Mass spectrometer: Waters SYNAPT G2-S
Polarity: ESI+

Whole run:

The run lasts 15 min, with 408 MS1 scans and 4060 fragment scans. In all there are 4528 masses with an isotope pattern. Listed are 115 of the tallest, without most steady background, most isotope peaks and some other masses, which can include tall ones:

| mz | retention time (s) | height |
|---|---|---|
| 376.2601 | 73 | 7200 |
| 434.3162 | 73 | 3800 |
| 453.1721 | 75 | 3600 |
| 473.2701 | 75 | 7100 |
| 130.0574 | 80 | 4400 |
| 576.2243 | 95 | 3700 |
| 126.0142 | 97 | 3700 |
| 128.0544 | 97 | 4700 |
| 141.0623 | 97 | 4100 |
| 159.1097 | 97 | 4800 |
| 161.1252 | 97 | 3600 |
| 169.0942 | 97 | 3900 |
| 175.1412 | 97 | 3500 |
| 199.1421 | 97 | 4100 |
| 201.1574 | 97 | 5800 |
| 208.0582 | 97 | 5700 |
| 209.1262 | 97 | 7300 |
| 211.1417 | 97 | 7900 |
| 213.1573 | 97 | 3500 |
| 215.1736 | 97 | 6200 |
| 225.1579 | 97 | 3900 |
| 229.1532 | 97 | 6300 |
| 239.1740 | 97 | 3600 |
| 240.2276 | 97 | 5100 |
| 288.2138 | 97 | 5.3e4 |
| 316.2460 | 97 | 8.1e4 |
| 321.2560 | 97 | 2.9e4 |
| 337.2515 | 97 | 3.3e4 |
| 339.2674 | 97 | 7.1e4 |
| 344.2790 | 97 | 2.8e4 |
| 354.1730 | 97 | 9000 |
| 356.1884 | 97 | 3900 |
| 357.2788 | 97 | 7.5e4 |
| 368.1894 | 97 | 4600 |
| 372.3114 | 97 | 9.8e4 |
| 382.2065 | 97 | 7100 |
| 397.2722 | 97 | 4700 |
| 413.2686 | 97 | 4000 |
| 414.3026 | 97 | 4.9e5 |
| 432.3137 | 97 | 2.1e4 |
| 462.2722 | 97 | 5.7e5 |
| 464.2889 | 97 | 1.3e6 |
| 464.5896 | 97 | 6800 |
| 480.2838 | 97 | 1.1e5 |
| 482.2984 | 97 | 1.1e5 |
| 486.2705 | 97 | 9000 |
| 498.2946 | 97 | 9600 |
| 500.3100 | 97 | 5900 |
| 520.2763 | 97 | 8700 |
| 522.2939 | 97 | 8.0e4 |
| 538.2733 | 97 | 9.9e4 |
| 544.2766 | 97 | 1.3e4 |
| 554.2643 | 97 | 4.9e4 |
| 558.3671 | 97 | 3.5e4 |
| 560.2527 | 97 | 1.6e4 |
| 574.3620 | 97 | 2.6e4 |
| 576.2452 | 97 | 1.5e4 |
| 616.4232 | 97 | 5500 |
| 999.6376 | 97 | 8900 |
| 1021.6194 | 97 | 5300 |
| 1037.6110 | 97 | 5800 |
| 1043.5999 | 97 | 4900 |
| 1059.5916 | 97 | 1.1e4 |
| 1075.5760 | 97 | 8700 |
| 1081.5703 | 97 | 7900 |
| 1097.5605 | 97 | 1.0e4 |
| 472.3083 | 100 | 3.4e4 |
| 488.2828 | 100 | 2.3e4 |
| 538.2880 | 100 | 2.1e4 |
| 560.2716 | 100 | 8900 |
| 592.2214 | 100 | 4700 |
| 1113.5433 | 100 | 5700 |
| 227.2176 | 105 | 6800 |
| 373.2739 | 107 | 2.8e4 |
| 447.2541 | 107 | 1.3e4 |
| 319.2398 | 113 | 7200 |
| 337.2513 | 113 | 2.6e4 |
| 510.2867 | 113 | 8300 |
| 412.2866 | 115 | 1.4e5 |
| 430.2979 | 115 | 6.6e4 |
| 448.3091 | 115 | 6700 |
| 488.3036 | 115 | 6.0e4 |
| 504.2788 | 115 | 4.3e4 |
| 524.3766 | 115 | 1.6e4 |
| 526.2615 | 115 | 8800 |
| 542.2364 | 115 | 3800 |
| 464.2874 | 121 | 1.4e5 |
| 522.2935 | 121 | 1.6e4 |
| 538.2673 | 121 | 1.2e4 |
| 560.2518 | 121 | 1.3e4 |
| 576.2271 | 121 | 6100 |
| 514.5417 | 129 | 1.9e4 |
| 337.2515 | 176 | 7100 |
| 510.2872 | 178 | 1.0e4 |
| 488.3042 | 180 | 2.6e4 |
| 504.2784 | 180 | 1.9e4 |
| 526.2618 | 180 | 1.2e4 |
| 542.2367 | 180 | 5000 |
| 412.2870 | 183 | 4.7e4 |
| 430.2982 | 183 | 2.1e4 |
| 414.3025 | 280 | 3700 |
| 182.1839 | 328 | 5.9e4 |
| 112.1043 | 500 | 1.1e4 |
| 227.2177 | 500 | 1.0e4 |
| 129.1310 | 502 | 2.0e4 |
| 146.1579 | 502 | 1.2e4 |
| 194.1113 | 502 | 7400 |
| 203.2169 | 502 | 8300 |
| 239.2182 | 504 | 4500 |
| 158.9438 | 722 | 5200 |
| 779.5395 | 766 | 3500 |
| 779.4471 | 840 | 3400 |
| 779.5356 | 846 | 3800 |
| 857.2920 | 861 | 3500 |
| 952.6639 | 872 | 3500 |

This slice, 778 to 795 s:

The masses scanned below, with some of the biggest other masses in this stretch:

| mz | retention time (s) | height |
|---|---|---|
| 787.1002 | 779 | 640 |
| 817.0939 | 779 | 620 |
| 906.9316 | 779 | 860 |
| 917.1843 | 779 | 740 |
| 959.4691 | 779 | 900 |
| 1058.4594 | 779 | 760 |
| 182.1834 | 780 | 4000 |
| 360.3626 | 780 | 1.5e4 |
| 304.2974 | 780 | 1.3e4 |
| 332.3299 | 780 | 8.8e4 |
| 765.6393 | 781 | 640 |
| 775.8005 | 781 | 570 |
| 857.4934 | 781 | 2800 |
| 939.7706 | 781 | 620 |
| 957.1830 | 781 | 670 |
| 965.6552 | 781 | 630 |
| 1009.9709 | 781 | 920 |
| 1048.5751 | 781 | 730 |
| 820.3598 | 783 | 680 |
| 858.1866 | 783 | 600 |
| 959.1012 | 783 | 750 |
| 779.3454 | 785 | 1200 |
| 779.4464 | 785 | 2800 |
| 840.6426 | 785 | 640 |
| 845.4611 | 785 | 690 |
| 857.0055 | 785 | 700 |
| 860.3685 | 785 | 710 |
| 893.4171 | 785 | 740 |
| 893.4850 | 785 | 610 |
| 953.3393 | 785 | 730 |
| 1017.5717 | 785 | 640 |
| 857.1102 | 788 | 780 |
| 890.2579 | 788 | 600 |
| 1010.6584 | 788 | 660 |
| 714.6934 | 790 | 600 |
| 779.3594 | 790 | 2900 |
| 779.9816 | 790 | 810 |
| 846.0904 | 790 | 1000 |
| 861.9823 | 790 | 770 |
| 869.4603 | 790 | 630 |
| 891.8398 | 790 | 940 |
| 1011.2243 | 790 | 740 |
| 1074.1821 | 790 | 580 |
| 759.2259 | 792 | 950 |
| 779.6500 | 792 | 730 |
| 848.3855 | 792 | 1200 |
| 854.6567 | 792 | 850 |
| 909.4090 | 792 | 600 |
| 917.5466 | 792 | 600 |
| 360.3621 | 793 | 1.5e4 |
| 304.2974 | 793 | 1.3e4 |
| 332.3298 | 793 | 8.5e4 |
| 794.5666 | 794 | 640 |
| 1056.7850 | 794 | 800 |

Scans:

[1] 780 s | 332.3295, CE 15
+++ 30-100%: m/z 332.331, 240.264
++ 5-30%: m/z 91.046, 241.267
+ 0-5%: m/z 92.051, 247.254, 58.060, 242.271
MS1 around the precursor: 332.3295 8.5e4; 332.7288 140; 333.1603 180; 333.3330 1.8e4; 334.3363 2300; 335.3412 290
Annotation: Tentative composition C23H42N+. A better scan would help confirm this.

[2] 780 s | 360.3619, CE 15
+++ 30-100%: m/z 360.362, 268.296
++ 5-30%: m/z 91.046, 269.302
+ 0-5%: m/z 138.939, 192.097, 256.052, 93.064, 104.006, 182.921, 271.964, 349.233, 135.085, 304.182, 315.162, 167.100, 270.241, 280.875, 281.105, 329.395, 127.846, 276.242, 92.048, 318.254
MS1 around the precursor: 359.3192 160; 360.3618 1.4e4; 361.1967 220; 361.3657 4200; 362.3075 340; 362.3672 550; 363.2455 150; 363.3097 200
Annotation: Tentatively Cetalkonium, CCCCCCCCCCCCCCCC[N+](C)(C)Cc1ccccc1 or a related isomer (C25H46N, [M]+). A better scan would help confirm this.
Peaks:
  268.296 = C18H38N+ (loss of C7H8)
  360.362 = precursor

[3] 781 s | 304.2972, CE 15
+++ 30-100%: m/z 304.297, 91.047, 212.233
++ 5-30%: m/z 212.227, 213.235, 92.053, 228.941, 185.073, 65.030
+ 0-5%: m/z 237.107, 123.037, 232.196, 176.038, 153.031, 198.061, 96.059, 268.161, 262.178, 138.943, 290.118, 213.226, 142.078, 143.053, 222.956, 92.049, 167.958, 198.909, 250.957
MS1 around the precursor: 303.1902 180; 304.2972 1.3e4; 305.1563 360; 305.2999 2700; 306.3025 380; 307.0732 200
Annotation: The ion is C21H38N+. A better scan would help confirm this. Much of the strong signal is not assigned to this ion.

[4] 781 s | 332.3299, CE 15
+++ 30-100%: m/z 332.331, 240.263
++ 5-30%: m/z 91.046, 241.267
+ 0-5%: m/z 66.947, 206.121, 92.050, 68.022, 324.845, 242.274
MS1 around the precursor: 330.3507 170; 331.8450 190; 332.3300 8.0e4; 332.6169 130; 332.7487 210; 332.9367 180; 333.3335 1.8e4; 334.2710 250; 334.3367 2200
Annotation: Tentative composition C23H42N+. A better scan would help confirm this.

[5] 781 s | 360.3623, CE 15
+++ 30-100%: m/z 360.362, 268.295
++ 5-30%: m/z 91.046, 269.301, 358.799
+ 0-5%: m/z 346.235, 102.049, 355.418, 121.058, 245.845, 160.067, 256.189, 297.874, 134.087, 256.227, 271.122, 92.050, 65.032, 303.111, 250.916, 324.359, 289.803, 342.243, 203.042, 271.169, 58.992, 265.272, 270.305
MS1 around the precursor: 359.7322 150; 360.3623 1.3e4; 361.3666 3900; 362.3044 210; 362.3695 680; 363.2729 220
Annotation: Tentative composition C25H46N+. A better scan would help confirm this.

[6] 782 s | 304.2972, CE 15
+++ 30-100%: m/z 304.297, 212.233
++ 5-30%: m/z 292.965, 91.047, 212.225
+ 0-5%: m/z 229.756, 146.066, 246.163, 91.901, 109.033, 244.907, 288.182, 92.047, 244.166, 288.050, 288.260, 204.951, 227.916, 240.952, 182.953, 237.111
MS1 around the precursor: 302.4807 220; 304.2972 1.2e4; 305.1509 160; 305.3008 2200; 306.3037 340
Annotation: The ion is C21H38N+. A better scan would help confirm this.

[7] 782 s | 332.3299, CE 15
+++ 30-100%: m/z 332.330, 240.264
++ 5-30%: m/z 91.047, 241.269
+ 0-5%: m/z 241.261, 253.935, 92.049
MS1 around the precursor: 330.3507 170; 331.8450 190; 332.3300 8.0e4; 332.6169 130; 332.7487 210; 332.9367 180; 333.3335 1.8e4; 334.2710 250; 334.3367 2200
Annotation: Tentative composition C23H42N+. A better scan would help confirm this.

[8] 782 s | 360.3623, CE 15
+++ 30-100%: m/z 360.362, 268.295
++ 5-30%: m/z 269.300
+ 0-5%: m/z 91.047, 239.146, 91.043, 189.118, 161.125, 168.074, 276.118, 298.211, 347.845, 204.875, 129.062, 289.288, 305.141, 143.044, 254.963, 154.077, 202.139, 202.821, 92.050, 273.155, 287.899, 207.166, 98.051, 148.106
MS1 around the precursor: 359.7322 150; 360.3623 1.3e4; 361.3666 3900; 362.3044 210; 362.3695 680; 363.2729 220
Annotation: Tentative composition C25H46N+.

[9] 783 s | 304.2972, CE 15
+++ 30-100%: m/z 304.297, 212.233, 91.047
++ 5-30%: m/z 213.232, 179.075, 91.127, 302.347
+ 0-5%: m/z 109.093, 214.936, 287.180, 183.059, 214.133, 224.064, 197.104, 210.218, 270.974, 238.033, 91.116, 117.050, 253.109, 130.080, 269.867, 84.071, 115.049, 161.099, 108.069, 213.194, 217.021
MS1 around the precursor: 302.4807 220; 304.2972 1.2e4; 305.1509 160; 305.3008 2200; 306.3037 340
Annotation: The ion is C21H38N+. A better scan would help confirm this. Much of the strong signal is not assigned to this ion.

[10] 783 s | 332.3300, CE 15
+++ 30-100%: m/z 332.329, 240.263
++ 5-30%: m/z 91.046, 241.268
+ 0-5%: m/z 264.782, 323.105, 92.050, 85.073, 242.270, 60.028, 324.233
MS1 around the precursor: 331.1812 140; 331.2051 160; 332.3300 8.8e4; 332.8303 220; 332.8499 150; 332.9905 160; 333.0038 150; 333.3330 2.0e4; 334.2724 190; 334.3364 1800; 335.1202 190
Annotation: Tentative composition C23H42N+. A better scan would help confirm this.

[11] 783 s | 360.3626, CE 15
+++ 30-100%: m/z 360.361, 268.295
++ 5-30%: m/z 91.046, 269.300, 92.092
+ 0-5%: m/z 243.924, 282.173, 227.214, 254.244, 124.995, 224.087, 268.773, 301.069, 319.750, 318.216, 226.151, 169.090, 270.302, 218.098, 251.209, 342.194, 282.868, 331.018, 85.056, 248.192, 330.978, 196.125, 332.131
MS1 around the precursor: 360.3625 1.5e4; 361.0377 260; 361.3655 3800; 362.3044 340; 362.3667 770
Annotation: Tentative composition C25H46N+. A better scan would help confirm this.

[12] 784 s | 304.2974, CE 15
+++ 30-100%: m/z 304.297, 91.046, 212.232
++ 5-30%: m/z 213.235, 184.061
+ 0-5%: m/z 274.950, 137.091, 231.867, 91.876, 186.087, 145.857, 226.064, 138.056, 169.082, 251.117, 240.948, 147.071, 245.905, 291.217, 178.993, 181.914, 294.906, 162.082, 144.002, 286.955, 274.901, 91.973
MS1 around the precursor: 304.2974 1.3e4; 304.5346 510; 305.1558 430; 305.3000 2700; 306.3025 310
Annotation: The ion is C21H38N+.

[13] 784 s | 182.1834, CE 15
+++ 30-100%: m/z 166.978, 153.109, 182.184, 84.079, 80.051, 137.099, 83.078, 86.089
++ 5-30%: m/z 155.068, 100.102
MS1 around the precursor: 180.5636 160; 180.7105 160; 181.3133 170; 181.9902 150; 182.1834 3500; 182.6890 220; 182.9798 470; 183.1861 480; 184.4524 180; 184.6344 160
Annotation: Not annotated.

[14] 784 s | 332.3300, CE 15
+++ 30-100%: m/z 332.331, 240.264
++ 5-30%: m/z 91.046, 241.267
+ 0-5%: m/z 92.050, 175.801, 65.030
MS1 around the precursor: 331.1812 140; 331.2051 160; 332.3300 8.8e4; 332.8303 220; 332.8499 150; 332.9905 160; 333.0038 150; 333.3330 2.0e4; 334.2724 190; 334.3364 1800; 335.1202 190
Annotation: Tentative composition C23H42N+. A better scan would help confirm this.

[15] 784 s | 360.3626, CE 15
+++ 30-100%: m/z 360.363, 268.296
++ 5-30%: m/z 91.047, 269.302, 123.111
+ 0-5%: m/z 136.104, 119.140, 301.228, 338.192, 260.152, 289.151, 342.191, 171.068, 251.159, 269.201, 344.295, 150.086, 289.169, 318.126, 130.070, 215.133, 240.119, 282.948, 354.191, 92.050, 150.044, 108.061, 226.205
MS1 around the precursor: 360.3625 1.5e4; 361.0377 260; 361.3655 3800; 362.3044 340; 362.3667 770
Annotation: Tentatively Cetalkonium, CCCCCCCCCCCCCCCC[N+](C)(C)Cc1ccccc1 or a related isomer (C25H46N, [M]+). A better scan would help confirm this.
Peaks:
  268.296 = C18H38N+ (loss of C7H8)
  360.363 = precursor

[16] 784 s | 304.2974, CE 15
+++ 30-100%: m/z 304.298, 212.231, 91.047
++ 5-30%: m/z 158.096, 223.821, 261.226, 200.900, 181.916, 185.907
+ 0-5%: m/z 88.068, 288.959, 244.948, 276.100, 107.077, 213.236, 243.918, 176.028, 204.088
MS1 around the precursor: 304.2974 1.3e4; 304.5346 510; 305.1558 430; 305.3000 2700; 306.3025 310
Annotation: The ion is C21H38N+.

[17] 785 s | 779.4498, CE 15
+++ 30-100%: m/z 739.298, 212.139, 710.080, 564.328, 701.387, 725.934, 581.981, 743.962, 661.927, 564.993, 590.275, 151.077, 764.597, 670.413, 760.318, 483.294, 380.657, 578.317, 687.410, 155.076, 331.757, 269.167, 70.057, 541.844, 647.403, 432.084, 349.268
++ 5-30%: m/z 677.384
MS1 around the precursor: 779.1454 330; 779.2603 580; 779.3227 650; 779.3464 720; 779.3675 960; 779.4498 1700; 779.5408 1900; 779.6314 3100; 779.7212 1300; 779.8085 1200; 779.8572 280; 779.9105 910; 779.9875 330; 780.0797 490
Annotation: Neutral losses: C5H8O4 to 647.403. The spectrum may be mixed.

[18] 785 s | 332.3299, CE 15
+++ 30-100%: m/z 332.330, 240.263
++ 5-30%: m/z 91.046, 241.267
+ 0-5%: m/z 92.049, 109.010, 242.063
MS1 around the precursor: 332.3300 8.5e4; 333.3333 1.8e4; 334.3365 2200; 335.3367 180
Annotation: Tentative composition C23H42N+. A better scan would help confirm this.

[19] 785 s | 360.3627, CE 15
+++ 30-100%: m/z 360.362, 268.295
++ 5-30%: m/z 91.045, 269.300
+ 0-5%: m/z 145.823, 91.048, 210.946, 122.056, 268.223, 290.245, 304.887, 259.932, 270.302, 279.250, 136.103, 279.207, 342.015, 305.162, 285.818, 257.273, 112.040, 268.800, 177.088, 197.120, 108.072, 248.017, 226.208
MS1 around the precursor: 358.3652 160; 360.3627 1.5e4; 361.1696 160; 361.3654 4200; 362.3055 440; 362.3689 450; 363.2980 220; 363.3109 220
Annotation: Tentative composition C25H46N+. A better scan would help confirm this.

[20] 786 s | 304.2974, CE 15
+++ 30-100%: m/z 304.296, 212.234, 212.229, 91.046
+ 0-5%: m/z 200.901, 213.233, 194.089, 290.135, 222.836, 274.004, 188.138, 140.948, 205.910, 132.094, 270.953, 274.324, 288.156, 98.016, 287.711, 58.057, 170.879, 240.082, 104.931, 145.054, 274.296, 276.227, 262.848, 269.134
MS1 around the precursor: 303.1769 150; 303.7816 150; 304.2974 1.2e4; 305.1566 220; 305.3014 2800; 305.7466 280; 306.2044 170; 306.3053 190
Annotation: The ion is C21H38N+. A better scan would help confirm this.

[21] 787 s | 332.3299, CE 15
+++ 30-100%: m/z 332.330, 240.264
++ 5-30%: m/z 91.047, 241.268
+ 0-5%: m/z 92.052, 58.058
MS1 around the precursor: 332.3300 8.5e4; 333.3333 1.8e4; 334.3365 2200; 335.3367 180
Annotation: Tentative composition C23H42N+. A better scan would help confirm this.

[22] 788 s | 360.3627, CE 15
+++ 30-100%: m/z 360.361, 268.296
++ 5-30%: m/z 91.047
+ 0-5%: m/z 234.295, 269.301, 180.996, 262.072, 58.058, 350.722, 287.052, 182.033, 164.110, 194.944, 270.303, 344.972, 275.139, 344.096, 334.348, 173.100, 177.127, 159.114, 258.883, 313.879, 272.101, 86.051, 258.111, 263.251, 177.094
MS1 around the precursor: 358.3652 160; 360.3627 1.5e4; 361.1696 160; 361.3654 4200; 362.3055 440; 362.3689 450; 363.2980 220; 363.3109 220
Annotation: Tentative composition C25H46N+. A better scan would help confirm this.

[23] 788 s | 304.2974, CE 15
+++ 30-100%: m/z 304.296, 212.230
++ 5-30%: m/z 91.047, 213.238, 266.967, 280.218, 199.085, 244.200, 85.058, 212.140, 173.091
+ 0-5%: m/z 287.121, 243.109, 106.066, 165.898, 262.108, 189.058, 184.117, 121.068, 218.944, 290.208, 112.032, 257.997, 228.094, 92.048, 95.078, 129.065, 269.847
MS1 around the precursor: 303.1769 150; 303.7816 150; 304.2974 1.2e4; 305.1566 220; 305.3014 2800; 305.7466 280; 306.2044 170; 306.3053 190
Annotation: The ion is C21H38N+. A better scan would help confirm this.

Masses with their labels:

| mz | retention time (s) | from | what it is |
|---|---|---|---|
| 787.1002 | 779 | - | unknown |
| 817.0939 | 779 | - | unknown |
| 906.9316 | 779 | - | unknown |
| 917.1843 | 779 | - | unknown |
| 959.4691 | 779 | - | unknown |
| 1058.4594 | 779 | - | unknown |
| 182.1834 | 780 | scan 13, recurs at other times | unknown (perhaps background, or a peak's tail) |
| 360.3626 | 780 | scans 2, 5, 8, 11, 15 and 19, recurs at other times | tentatively Cetalkonium or an isomer, C25H46N [M]+, usually a lab contaminant (perhaps background, or a peak's tail) |
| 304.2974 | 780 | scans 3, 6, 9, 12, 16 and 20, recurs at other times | probably C21H38N+ (the spectrum may be mixed) (perhaps background, or a peak's tail) |
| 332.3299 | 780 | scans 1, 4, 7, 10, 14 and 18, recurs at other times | tentatively C23H42N+ (perhaps background, or a peak's tail) |
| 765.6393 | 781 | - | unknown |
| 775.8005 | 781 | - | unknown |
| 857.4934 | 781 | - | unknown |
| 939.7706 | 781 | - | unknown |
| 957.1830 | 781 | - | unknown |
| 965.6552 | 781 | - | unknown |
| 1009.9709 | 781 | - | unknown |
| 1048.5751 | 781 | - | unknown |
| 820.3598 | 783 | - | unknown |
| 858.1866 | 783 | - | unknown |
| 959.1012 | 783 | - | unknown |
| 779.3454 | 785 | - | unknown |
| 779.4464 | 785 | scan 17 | unknown |
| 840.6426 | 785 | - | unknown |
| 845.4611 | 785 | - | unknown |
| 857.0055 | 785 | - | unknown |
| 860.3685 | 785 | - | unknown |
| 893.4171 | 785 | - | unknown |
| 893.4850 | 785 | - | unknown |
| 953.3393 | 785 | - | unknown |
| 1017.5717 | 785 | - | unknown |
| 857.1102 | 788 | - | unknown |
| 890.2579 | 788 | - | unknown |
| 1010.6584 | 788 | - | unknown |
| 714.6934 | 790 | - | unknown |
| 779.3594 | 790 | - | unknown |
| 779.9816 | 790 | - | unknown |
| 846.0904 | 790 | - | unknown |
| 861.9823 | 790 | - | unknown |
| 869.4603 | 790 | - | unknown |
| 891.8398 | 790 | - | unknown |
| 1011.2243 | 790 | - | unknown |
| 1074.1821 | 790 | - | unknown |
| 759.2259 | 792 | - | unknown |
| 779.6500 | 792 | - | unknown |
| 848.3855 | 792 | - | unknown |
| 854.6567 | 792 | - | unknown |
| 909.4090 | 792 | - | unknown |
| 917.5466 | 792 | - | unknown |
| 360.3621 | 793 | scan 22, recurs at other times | tentatively C25H46N+ (perhaps background, or a peak's tail) |
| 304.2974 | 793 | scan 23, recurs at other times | probably C21H38N+ (perhaps background, or a peak's tail) |
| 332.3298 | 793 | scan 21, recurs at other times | tentatively C23H42N+ (perhaps background, or a peak's tail) |
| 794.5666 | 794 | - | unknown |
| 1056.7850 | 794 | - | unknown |